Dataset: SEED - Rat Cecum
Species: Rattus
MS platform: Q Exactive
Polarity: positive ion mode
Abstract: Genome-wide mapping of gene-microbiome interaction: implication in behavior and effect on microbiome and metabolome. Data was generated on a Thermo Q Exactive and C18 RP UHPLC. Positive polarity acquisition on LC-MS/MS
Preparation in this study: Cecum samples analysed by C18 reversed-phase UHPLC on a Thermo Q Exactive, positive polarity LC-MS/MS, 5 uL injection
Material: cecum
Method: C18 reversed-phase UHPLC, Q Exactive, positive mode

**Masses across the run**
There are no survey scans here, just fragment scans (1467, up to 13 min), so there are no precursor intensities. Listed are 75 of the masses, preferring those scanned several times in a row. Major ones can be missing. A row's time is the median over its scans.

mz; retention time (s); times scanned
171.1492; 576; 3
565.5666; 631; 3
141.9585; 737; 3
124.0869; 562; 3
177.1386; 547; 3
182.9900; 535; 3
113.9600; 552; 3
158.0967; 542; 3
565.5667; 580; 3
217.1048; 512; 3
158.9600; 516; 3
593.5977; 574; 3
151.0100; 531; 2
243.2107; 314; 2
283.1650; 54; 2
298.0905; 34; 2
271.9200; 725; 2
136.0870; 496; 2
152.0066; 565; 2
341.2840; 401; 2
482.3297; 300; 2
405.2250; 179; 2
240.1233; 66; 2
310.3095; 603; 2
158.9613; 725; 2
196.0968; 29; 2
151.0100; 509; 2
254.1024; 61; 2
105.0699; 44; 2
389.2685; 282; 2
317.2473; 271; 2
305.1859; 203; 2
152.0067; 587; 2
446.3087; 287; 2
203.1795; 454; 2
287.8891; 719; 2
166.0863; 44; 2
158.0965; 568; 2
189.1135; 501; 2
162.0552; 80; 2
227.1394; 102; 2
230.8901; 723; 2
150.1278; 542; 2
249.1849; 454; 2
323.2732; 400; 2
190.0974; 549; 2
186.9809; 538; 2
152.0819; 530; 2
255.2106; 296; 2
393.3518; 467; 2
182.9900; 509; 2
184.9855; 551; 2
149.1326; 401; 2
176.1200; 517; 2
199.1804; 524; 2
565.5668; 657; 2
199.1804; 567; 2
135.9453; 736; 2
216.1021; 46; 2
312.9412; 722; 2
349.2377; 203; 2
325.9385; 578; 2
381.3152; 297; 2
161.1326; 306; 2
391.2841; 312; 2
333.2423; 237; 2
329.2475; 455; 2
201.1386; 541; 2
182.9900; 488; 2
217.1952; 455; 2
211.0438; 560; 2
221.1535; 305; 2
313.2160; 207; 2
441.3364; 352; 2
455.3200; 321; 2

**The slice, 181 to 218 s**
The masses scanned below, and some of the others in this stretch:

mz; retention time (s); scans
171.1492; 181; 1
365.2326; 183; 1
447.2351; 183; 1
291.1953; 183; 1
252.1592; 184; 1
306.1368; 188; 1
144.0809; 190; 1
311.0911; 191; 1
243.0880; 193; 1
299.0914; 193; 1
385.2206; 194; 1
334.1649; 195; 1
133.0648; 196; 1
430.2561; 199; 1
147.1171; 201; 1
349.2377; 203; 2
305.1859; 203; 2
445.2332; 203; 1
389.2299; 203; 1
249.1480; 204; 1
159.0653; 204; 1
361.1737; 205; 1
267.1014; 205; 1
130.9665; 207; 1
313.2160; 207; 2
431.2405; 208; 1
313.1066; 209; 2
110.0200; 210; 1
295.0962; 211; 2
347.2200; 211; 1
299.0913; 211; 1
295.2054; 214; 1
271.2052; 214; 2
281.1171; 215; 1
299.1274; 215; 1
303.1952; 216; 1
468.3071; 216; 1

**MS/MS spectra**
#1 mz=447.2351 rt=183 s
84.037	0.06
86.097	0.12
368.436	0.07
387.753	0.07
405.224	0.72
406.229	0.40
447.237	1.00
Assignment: Losses from the precursor: C2H2O to 405.224. By mass alone: 86.097 C5H12N+.

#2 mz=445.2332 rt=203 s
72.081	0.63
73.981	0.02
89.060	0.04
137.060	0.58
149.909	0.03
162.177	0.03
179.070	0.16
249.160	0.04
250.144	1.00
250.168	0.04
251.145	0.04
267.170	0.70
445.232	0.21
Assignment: [M+H]+ of C24H32N2O6; best candidate, uncertain: JBIR-94, COc1cc(CCC(=O)NCCCCNC(=O)CCc2ccc(O)c(OC)c2)ccc1O. Likely class: Phenols.
Structure candidates for C24H32N2O6 [M+H]+, most likely first:
  JBIR-94, COc1cc(CCC(=O)NCCCCNC(=O)CCc2ccc(O)c(OC)c2)ccc1O 0.70
  none of these 0.30
Peak formulas, by exact mass:
  72.081: C4H10N+
  137.060: C8H9O2+
  179.070: C10H11O3+
  249.160: C14H21N2O2+
  250.144: C14H20NO3+
  267.170: C14H23N2O3+
  445.232: C24H33N2O6+ precursor

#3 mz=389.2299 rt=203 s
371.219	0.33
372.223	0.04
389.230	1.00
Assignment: [M+Na]+ of C21H34O5; best candidate, uncertain: Arbaprostil, CCCCCC(C)(O)C=CC1C(O)CC(=O)C1CC=CCCCC(=O)O. Likely class: Fatty Acyls.
Structure candidates for C21H34O5 [M+Na]+, most likely first:
  Arbaprostil, CCCCCC(C)(O)C=CC1C(O)CC(=O)C1CC=CCCCC(=O)O 0.65
  Prostaglandin E2 methyl ester, CCCCCC(O)C=CC1C(O)CC(=O)C1CC=CCCCC(=O)OC 0.04
  CCCCCC(O)C=CC1C(CCCCCCC(=O)O)=C(C=O)CC1O 0.03
  none of these 0.28
Peak formulas, by exact mass:
  371.219: C21H32NaO4+ (loss of H2O)
  389.230: C21H34NaO5+ precursor

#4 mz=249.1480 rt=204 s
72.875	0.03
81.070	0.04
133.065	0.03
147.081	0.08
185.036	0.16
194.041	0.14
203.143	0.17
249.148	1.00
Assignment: Likely formula C15H20O3 ([M+H]+, ion C15H21O3+).

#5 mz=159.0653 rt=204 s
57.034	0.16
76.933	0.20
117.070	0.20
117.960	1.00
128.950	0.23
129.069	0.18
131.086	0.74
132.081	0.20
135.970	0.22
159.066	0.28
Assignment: Ion formula probably C7H11O4+. A better scan would help confirm this.

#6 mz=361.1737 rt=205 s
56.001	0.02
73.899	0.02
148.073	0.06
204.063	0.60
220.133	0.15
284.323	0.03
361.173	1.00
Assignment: Composition C17H26N2NaO5+; not identified further. A better scan would help confirm this.
Peak formulas, by exact mass:
  148.073: C7H11NNaO+
  204.063: C9H11NNaO3+
  220.133: C13H18NO2+
  361.173: C17H26N2NaO5+ precursor

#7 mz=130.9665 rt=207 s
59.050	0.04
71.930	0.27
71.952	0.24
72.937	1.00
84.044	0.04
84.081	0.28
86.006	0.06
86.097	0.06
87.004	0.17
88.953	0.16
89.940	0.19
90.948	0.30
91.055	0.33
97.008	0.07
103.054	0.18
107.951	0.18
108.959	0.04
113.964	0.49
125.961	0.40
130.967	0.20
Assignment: Likely inorganic or metal-containing ion.

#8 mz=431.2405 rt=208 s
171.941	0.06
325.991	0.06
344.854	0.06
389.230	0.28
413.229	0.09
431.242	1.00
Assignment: Ion formula probably C23H36NaO6+.
Peak formulas, by exact mass:
  389.230: C21H34NaO5+ (loss of C2H2O)
  413.229: C23H34NaO5+ (loss of H2O)
  431.242: C23H36NaO6+ precursor

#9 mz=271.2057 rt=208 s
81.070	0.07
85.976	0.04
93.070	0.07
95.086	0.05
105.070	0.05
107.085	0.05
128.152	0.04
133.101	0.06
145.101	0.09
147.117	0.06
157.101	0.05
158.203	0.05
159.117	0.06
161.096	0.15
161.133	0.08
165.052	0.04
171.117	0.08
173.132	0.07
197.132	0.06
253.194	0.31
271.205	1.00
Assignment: Composition C19H27O+; not identified further.
Structure candidates, most likely first:
  CC12CCC3C(CCC4CC(O)CCC43C)C1C=CC2=O as [M+H-H2O]+ 0.19
  CC12CCC3C(CCC4=CCCCC43C)C1CC(O)C2=O as [M+H-H2O]+ 0.08
  CC12CCC3C(CCC4CC=CCC43C)C1C=CC2=O as [M+H]+ 0.07
  none of these 0.66
Peak formulas, by exact mass:
  81.070: C6H9+
  93.070: C7H9+
  95.086: C7H11+
  105.070: C8H9+
  107.085: C8H11+
  133.101: C10H13+
  145.101: C11H13+
  147.117: C11H15+
  157.101: C12H13+
  159.117: C12H15+
  161.096: C11H13O+
  161.133: C12H17+
  171.117: C13H15+
  173.132: C13H17+ (loss of C6H10O)
  197.132: C15H17+ (loss of C4H10O)
  271.205: C19H27O+ precursor

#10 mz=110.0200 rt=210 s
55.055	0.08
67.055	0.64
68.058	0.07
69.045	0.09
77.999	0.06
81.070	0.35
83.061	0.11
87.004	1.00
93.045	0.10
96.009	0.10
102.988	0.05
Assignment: Likely inorganic or metal-containing ion. A better scan would help confirm this.

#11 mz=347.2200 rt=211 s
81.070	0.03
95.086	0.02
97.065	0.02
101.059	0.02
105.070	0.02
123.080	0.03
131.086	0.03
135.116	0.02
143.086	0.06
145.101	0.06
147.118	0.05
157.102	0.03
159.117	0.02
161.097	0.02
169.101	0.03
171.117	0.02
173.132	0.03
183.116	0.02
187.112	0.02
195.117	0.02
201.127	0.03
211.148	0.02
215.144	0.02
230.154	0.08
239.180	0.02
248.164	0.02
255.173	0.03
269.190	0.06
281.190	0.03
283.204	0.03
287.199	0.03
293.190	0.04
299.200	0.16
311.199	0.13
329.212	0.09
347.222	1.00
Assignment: Composition C21H31O4+; not identified further.
Peak formulas, by exact mass:
  81.070: C6H9+
  95.086: C7H11+
  97.065: C6H9O+
  101.059: C5H9O2+
  105.070: C8H9+
  123.080: C8H11O+
  131.086: C10H11+
  135.116: C10H15+
  143.086: C11H11+
  145.101: C11H13+
  147.118: C11H15+
  157.102: C12H13+
  159.117: C12H15+
  161.097: C11H13O+
  169.101: C13H13+
  171.117: C13H15+
  173.132: C13H17+
  183.116: C14H15+
  187.112: C13H15O+
  201.127: C14H17O+
  211.148: C16H19+
  239.180: C18H23+
  269.190: C19H25O+ (loss of C2H6O3)
  281.190: C20H25O+
  293.190: C21H25O+ (loss of 3 H2O)
  329.212: C21H29O3+ (loss of H2O)
  347.222: C21H31O4+ precursor

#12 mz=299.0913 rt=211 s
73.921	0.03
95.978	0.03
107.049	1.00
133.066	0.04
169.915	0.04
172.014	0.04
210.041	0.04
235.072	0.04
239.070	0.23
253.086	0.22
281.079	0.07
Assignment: Likely formula C17H14O5 ([M+H]+, ion C17H15O5+).
Structure candidates for C17H14O5 [M+H]+, most likely first:
  O=C1C=C(c2ccc(O)cc2O)C(Cc2ccc(O)cc2)O1 0.49
  O=C(O)C=C1c2ccc(O)cc2OC1Cc1ccc(O)cc1 0.04
  O=C1OC(Cc2ccc(O)cc2)C(c2ccc(O)cc2)=C1O 0.03
  none of these 0.44
Peak formulas, by exact mass:
  107.049: C7H7O+
  133.066: C9H9O+
  239.070: C15H11O3+ (loss of C2H4O2)
  253.086: C16H13O3+ (loss of CH2O2)

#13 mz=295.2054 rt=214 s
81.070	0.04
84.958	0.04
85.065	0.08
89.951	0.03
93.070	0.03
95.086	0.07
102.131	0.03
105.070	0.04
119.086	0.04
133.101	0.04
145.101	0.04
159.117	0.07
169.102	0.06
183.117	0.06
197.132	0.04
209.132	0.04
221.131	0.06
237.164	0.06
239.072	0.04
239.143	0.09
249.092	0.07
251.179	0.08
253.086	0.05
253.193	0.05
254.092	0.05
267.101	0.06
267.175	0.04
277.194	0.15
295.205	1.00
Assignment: Composition C21H27O+; not identified further.
Peak formulas, by exact mass:
  81.070: C6H9+
  85.065: C5H9O+
  93.070: C7H9+
  95.086: C7H11+
  105.070: C8H9+
  119.086: C9H11+
  133.101: C10H13+
  145.101: C11H13+
  159.117: C12H15+
  169.102: C13H13+
  183.117: C14H15+
  197.132: C15H17+ (loss of C6H10O)
  209.132: C16H17+ (loss of C5H10O)
  237.164: C18H21+ (loss of C3H6O)
  239.143: C17H19O+ (loss of C4H8)
  251.179: C19H23+ (loss of C2H4O)
  267.175: C19H23O+ (loss of C2H4)
  295.205: C21H27O+ precursor

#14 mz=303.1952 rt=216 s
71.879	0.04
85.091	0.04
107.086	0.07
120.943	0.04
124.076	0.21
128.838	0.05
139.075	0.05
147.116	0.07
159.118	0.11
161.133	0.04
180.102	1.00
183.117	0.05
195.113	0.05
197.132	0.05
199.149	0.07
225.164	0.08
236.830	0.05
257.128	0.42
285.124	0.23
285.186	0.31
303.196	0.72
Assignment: Ion formula probably C19H27O3+. A better scan would help confirm this. Some main peaks are unassigned, so the spectrum may be mixed.

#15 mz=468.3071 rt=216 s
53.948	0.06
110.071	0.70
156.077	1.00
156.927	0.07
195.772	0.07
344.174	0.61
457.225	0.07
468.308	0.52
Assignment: Ion formula probably C24H42N3O6+.
Peak formulas, by exact mass:
  110.071: C5H8N3+
  156.077: C6H10N3O2+
  468.308: C24H42N3O6+ precursor

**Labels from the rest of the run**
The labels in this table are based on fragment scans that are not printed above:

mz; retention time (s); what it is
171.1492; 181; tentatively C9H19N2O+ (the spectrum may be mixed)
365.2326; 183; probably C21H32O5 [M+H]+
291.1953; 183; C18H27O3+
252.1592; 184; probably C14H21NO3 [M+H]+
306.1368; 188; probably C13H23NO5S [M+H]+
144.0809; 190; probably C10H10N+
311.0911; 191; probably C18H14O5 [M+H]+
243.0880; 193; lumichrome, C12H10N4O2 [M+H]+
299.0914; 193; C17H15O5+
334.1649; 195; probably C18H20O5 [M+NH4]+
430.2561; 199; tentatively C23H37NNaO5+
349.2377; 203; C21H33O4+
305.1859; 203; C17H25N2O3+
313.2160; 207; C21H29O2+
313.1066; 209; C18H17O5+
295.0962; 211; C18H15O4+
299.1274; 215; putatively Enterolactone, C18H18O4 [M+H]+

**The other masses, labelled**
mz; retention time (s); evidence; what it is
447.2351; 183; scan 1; unassigned
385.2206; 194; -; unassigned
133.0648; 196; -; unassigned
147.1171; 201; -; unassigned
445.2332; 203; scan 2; tentatively JBIR-94, C24H32N2O6 [M+H]+
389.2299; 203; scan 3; tentatively Arbaprostil, C21H34O5 [M+Na]+
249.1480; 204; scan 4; probably C15H20O3 [M+H]+
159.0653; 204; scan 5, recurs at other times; tentatively C7H11O4+ (perhaps background, or a peak's tail)
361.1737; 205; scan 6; probably C17H26N2NaO5+
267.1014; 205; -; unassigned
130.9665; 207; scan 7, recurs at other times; probably an inorganic or metal-containing ion (perhaps background, or a peak's tail)
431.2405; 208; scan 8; tentatively C23H36NaO6+
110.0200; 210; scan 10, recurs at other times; probably an inorganic or metal-containing ion (perhaps background, or a peak's tail)
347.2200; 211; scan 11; C21H31O4+
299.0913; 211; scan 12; probably C17H14O5 [M+H]+
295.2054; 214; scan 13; C21H27O+
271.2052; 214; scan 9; C19H27O+
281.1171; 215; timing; probably [M+H-H2O]+ of the molecule that gives 299.1274 (putatively Enterolactone)
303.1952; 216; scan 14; tentatively C19H27O3+ (the spectrum may be mixed)
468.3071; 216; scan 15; tentatively C24H42N3O6+

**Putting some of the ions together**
- At 215 s, 2 masses probably come from one molecule, putatively Enterolactone (C18H18O4): 299.1274 [M+H]+ and 281.1171 [M+H-H2O]+.